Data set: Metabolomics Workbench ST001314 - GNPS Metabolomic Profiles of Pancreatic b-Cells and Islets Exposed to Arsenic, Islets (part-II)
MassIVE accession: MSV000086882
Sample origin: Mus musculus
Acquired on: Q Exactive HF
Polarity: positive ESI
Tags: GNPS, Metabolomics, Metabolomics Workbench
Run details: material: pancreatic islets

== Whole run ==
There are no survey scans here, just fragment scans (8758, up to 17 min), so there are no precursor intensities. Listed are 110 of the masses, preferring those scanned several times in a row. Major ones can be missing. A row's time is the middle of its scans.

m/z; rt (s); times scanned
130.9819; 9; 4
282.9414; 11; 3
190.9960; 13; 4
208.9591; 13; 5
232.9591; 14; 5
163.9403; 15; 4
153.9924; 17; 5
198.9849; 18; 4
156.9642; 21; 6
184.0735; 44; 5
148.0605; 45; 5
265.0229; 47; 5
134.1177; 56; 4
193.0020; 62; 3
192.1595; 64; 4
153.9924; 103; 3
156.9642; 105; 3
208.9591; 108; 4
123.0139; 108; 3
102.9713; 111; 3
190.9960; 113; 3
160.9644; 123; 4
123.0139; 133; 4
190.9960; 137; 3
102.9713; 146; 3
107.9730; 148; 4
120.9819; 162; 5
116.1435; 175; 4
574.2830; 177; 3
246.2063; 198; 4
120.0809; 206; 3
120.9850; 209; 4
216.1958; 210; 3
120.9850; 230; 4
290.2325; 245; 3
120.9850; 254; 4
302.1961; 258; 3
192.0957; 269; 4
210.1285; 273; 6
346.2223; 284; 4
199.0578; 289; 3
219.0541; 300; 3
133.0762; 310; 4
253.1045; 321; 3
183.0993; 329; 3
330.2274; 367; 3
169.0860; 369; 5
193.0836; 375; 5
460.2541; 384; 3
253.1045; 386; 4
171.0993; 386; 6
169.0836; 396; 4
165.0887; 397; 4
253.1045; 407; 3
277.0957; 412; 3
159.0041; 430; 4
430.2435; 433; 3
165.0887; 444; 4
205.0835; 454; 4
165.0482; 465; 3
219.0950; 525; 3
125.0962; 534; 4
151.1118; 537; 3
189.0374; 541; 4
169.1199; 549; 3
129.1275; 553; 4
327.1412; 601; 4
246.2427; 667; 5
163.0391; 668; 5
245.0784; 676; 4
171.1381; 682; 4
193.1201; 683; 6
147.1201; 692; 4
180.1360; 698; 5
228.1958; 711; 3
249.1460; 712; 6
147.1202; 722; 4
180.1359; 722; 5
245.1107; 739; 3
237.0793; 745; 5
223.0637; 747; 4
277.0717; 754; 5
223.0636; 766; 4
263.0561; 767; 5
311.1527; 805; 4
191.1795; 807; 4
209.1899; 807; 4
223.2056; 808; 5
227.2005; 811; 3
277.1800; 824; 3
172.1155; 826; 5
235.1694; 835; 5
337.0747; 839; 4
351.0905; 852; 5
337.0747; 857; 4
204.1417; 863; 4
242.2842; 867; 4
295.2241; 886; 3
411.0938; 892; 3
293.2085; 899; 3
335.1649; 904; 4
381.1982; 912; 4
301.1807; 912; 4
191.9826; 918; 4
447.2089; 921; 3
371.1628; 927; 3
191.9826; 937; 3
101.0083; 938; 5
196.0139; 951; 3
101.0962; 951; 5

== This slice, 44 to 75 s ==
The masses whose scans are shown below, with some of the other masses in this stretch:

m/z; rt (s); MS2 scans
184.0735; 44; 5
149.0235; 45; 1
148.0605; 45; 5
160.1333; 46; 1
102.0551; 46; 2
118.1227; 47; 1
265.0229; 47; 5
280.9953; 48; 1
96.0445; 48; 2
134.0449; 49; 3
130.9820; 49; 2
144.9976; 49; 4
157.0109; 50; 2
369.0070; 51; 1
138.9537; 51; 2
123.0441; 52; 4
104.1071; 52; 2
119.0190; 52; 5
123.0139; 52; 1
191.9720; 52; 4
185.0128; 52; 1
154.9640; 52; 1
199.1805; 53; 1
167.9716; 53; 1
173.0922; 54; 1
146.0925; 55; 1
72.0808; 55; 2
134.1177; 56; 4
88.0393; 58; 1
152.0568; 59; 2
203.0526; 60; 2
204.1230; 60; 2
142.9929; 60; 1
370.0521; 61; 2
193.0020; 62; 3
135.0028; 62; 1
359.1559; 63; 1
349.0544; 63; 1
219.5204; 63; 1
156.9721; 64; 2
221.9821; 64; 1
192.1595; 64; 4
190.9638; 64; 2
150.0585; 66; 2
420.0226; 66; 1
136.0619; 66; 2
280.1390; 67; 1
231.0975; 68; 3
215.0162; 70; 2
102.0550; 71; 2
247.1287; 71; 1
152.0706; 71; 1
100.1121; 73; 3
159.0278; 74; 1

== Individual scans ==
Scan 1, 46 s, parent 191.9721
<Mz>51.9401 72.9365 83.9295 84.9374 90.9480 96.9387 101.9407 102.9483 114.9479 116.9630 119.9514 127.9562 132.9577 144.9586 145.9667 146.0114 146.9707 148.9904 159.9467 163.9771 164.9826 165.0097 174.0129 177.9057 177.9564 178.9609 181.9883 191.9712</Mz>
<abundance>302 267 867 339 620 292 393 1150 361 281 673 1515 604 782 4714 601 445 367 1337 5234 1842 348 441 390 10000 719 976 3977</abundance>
Reads as inorganic or metal-containing ion.

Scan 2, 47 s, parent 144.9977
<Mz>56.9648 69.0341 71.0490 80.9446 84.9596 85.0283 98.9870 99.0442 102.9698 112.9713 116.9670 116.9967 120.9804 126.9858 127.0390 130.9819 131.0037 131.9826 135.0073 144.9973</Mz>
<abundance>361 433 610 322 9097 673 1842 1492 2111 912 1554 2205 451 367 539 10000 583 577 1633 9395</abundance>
Reads as inorganic or metal-containing ion.

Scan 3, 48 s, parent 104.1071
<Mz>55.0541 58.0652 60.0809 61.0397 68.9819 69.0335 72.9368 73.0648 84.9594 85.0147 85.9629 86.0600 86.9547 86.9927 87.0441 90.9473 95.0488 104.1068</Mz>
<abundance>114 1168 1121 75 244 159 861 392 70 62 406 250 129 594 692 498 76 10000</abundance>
Tentatively Choline, C[N+](C)(C)CCO (C5H14NO, [M]+).

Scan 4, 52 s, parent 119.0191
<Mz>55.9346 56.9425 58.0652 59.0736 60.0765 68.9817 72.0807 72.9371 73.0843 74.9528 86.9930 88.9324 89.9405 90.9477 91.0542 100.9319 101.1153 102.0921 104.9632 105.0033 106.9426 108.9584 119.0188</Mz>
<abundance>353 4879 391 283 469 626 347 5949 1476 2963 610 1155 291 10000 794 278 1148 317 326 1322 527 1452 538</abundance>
Reads as inorganic or metal-containing ion.

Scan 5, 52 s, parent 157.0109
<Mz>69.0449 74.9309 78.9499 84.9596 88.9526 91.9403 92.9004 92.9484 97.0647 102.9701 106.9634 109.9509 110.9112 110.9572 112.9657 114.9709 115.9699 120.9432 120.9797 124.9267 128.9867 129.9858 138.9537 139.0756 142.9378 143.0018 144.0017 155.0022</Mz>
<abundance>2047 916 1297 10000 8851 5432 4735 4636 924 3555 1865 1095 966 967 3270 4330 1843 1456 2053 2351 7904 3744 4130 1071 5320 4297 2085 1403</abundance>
Reads as inorganic or metal-containing ion.

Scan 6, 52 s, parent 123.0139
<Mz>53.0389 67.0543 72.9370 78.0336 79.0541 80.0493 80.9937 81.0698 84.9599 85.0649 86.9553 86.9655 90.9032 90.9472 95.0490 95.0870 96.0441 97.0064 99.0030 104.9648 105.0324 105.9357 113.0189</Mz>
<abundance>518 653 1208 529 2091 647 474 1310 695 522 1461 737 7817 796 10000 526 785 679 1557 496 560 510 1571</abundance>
No formula scored well. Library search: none.

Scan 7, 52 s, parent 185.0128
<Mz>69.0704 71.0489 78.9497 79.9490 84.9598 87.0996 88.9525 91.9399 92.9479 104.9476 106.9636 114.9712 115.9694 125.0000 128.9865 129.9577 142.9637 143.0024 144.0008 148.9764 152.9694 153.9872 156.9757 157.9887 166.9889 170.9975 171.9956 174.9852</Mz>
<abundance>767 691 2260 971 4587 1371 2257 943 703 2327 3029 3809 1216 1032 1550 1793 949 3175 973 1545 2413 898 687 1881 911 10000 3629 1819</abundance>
Reads as inorganic or metal-containing ion.

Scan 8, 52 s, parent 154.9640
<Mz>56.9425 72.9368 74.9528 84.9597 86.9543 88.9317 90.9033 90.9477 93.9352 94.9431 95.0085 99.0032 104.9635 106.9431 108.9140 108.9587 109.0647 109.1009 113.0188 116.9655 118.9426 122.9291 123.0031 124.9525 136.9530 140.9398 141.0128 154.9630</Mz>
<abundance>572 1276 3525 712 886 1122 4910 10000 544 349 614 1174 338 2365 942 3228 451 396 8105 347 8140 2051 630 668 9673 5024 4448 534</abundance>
Reads as inorganic or metal-containing ion.

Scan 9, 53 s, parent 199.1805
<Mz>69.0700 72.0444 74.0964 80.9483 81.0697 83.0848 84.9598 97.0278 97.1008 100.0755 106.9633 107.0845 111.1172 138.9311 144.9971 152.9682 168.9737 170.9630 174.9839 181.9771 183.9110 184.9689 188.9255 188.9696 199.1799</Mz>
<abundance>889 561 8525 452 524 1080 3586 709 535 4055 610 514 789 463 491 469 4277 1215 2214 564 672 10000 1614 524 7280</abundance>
C11H23N2O+; most likely C11H22N2O as [M+H]+. No structure assigned.

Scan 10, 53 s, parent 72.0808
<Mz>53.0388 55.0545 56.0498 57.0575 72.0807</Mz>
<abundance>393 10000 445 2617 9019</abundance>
Composition C4H10N+; not identified further.
Fragment ions: 72.0807 precursor; 56.0498 C3H6N+ (loss of CH4); 55.0545 C4H7+ (loss of NH3)

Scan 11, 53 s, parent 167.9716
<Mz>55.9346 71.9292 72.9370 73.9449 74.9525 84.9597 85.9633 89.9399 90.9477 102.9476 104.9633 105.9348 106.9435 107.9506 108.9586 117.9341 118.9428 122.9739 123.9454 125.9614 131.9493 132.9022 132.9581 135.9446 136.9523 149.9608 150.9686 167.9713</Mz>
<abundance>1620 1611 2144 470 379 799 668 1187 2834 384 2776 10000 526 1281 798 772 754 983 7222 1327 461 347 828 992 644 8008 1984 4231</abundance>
Reads as inorganic or metal-containing ion.

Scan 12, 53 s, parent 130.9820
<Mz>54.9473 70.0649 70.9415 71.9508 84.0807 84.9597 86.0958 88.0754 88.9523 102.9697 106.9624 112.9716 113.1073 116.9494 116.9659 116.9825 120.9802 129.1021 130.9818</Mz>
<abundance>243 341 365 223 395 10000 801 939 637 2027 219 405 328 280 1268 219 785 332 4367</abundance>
Reads as inorganic or metal-containing ion.

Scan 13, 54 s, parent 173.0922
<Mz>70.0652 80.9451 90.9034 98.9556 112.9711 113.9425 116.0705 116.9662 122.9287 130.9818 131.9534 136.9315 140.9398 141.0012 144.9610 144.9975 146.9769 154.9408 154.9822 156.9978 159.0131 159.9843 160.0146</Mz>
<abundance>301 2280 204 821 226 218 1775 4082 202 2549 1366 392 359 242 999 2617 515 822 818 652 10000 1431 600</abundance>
Best ion formula, uncertain: C7H13N2O3+. Some main peaks are unassigned, so the spectrum may be mixed.

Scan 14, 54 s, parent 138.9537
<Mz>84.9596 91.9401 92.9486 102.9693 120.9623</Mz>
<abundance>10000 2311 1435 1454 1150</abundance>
Reads as inorganic or metal-containing ion.

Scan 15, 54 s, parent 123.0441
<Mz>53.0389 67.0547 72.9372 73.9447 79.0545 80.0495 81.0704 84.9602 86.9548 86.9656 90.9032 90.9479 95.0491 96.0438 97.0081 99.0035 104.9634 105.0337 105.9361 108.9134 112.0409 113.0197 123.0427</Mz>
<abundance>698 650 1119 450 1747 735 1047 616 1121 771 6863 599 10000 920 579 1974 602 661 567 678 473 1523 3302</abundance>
C7H7O2+; most likely C7H6O2 as [M+H]+. No structure assigned.

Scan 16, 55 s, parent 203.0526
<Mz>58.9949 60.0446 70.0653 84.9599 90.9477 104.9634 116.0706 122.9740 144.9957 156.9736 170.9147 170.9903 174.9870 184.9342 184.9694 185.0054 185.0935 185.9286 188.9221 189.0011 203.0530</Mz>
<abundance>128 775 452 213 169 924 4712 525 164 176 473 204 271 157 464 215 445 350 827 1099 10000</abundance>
Composition C6H12NaO6+; not identified further. This scan alone may not settle the call.

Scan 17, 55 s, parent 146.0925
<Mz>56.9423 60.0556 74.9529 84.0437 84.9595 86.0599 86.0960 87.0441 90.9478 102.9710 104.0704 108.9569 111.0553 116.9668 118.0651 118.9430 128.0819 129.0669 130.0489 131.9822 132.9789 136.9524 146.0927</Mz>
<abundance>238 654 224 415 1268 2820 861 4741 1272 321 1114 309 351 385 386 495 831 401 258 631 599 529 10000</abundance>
Tentatively 4-guanidinobutanoic acid, NC(N)=NCCCC(=O)O (C5H11N3O2, [M+H]+). Likely class: Carboxylic acids and derivatives.
Fragment ions: 146.0927 precursor; 128.0819 C5H10N3O+ (loss of H2O); 111.0553 C5H7N2O+ (loss of H2O + NH3); 104.0704 C4H10NO2+ (loss of CH2N2); 87.0441 C4H7O2+ (loss of CH5N3); 86.0599 C4H8NO+ (loss of CH4N2O); 84.0437 C4H6NO+ (loss of CH6N2O)
Structure candidates for C5H11N3O2 [M+H]+, most likely first: 0.55 4-guanidinobutanoic acid, NC(N)=NCCCC(=O)O; 0.20 4-(hydrazinylmethylideneamino)butanoic acid, NN=CNCCCC(=O)O; 0.25 something else

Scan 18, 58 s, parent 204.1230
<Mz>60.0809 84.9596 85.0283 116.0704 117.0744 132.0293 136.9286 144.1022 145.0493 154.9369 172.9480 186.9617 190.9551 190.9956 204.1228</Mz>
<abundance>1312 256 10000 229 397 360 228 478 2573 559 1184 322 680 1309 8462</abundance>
Composition C9H18NO4+; not identified further.
Fragment ions: 204.1228 precursor; 145.0493 C6H9O4+ (loss of C3H9N); 144.1022 C7H14NO2+ (loss of C2H4O2); 85.0283 C4H5O2+ (loss of C5H13NO2); 60.0809 C3H10N+ (loss of C6H8O4)
Structure candidates, most likely first: 0.36 Acetylcarnitine, CC(=O)OC(CC(=O)O)C[N+](C)(C)C as [M]+; 0.04 (3-acetyloxy-3-carboxypropyl)-trimethylazanium, CC(=O)OC(CC[N+](C)(C)C)C(=O)[O-] as [M]+; 0.60 something else

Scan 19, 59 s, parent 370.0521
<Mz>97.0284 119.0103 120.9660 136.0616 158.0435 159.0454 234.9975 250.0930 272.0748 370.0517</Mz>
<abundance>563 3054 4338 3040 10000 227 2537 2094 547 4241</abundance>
C10H14N5O7P, seen as [M+Na]+. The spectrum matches adenosine 5'-monophosphate, Nc1ncnc2c1ncn2C1OC(COP(=O)(O)O)C(O)C1O (MSI level 2).
Fragment ions: 370.0517 precursor; 158.0435 C5H5N5Na+; 136.0616 C5H6N5+ protonated adenine; 119.0103 C5H4NaO2+; 97.0284 C5H5O2+

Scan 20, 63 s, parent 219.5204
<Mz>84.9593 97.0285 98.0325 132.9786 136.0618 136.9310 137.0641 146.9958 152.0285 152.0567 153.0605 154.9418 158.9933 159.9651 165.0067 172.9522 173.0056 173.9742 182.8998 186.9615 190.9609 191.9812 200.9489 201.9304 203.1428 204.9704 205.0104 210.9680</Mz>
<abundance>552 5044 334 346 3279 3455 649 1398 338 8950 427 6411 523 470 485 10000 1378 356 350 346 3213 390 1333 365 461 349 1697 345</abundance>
No formula scored well. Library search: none.

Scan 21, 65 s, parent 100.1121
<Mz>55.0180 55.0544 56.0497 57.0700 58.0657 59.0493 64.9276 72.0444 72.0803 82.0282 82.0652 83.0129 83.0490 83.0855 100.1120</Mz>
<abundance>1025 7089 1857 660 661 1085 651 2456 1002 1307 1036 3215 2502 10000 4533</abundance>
C6H14N+; most likely C6H13N as [M+H]+. No structure assigned. Likely class: Organonitrogen compounds.
Fragment ions: 100.1120 precursor; 83.0855 C6H11+ (loss of NH3); 72.0803 C4H10N+ (loss of C2H4); 58.0657 C3H8N+ (loss of C3H6); 57.0700 C4H9+ (loss of C2H5N); 56.0497 C3H6N+ (loss of C3H8); 55.0544 C4H7+ (loss of C2H7N)
Structure candidates for C6H13N [M+H]+, most likely first: 0.40 Cyclohexylamine, NC1CCCCC1; 0.60 something else

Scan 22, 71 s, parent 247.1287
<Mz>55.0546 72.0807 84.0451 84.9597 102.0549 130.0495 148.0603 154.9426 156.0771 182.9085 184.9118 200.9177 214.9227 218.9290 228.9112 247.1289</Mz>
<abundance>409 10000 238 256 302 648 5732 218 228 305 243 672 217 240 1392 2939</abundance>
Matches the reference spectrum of Val-Glu. Formula C10H18N2O5, ion [M+H]+, structure CC(C)C(N)C(=O)NC(CCC(=O)O)C(=O)O. Isomers are not excluded.
Fragment ions: 247.1289 precursor; 148.0603 C5H10NO4+ (loss of C5H9NO); 130.0495 C5H8NO3+ (loss of C5H11NO2); 102.0549 C4H8NO2+ (loss of C6H11NO3); 84.0451 C4H6NO+ (loss of C6H13NO4); 72.0807 C4H10N+ valine immonium; 55.0546 C4H7+ (loss of C6H12N2O5)

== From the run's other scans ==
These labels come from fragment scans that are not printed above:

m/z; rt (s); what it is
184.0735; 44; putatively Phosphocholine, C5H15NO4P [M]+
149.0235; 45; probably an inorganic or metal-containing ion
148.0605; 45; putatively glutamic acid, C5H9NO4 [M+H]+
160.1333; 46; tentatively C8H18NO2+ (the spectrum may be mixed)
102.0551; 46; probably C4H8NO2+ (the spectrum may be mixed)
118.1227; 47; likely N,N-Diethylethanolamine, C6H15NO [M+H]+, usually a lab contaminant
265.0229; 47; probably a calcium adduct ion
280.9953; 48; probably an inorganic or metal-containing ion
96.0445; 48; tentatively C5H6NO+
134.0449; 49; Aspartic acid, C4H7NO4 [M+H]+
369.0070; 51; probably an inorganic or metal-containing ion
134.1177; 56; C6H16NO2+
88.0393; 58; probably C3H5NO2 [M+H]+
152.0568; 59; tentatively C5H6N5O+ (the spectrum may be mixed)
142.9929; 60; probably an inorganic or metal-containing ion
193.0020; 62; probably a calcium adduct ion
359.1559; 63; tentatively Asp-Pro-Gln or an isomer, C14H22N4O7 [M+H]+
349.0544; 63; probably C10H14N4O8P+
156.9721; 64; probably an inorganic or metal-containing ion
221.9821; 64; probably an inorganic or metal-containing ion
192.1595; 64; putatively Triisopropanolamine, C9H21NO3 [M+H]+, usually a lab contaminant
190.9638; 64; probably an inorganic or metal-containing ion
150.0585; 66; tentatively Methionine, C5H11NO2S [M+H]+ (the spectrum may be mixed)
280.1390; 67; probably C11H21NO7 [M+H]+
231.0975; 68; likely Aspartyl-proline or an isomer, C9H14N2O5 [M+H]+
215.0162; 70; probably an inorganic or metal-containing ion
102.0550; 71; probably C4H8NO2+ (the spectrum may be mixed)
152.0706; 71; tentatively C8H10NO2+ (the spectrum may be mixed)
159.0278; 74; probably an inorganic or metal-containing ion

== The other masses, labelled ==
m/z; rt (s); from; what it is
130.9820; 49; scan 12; probably an inorganic or metal-containing ion
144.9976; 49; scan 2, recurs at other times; probably an inorganic or metal-containing ion (perhaps background, or a peak's tail)
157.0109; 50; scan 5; probably an inorganic or metal-containing ion
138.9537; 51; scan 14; probably an inorganic or metal-containing ion
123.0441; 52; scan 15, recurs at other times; probably C7H6O2 [M+H]+ (perhaps background, or a peak's tail)
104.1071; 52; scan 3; tentatively Choline, C5H14NO [M]+
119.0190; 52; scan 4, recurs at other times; probably an inorganic or metal-containing ion (perhaps background, or a peak's tail)
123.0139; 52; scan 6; unknown
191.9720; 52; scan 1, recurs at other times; probably an inorganic or metal-containing ion (perhaps background, or a peak's tail)
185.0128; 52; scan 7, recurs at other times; probably an inorganic or metal-containing ion (perhaps background, or a peak's tail)
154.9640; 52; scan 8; probably an inorganic or metal-containing ion
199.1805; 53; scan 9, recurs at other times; probably C11H22N2O [M+H]+ (perhaps background, or a peak's tail)
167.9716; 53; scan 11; probably an inorganic or metal-containing ion
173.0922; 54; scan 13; tentatively C7H13N2O3+ (the spectrum may be mixed)
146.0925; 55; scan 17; tentatively 4-guanidinobutanoic acid, C5H11N3O2 [M+H]+
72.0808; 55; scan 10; C4H10N+
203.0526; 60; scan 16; probably C6H12NaO6+
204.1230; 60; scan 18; C9H18NO4+
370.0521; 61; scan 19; putatively adenosine 5'-monophosphate, C10H14N5O7P [M+Na]+
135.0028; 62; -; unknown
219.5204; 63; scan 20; unknown
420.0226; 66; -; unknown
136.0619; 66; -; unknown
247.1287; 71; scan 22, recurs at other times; putatively Val-Glu, C10H18N2O5 [M+H]+ (perhaps background, or a peak's tail)
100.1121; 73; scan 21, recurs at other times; probably C6H13N [M+H]+ (perhaps background, or a peak's tail)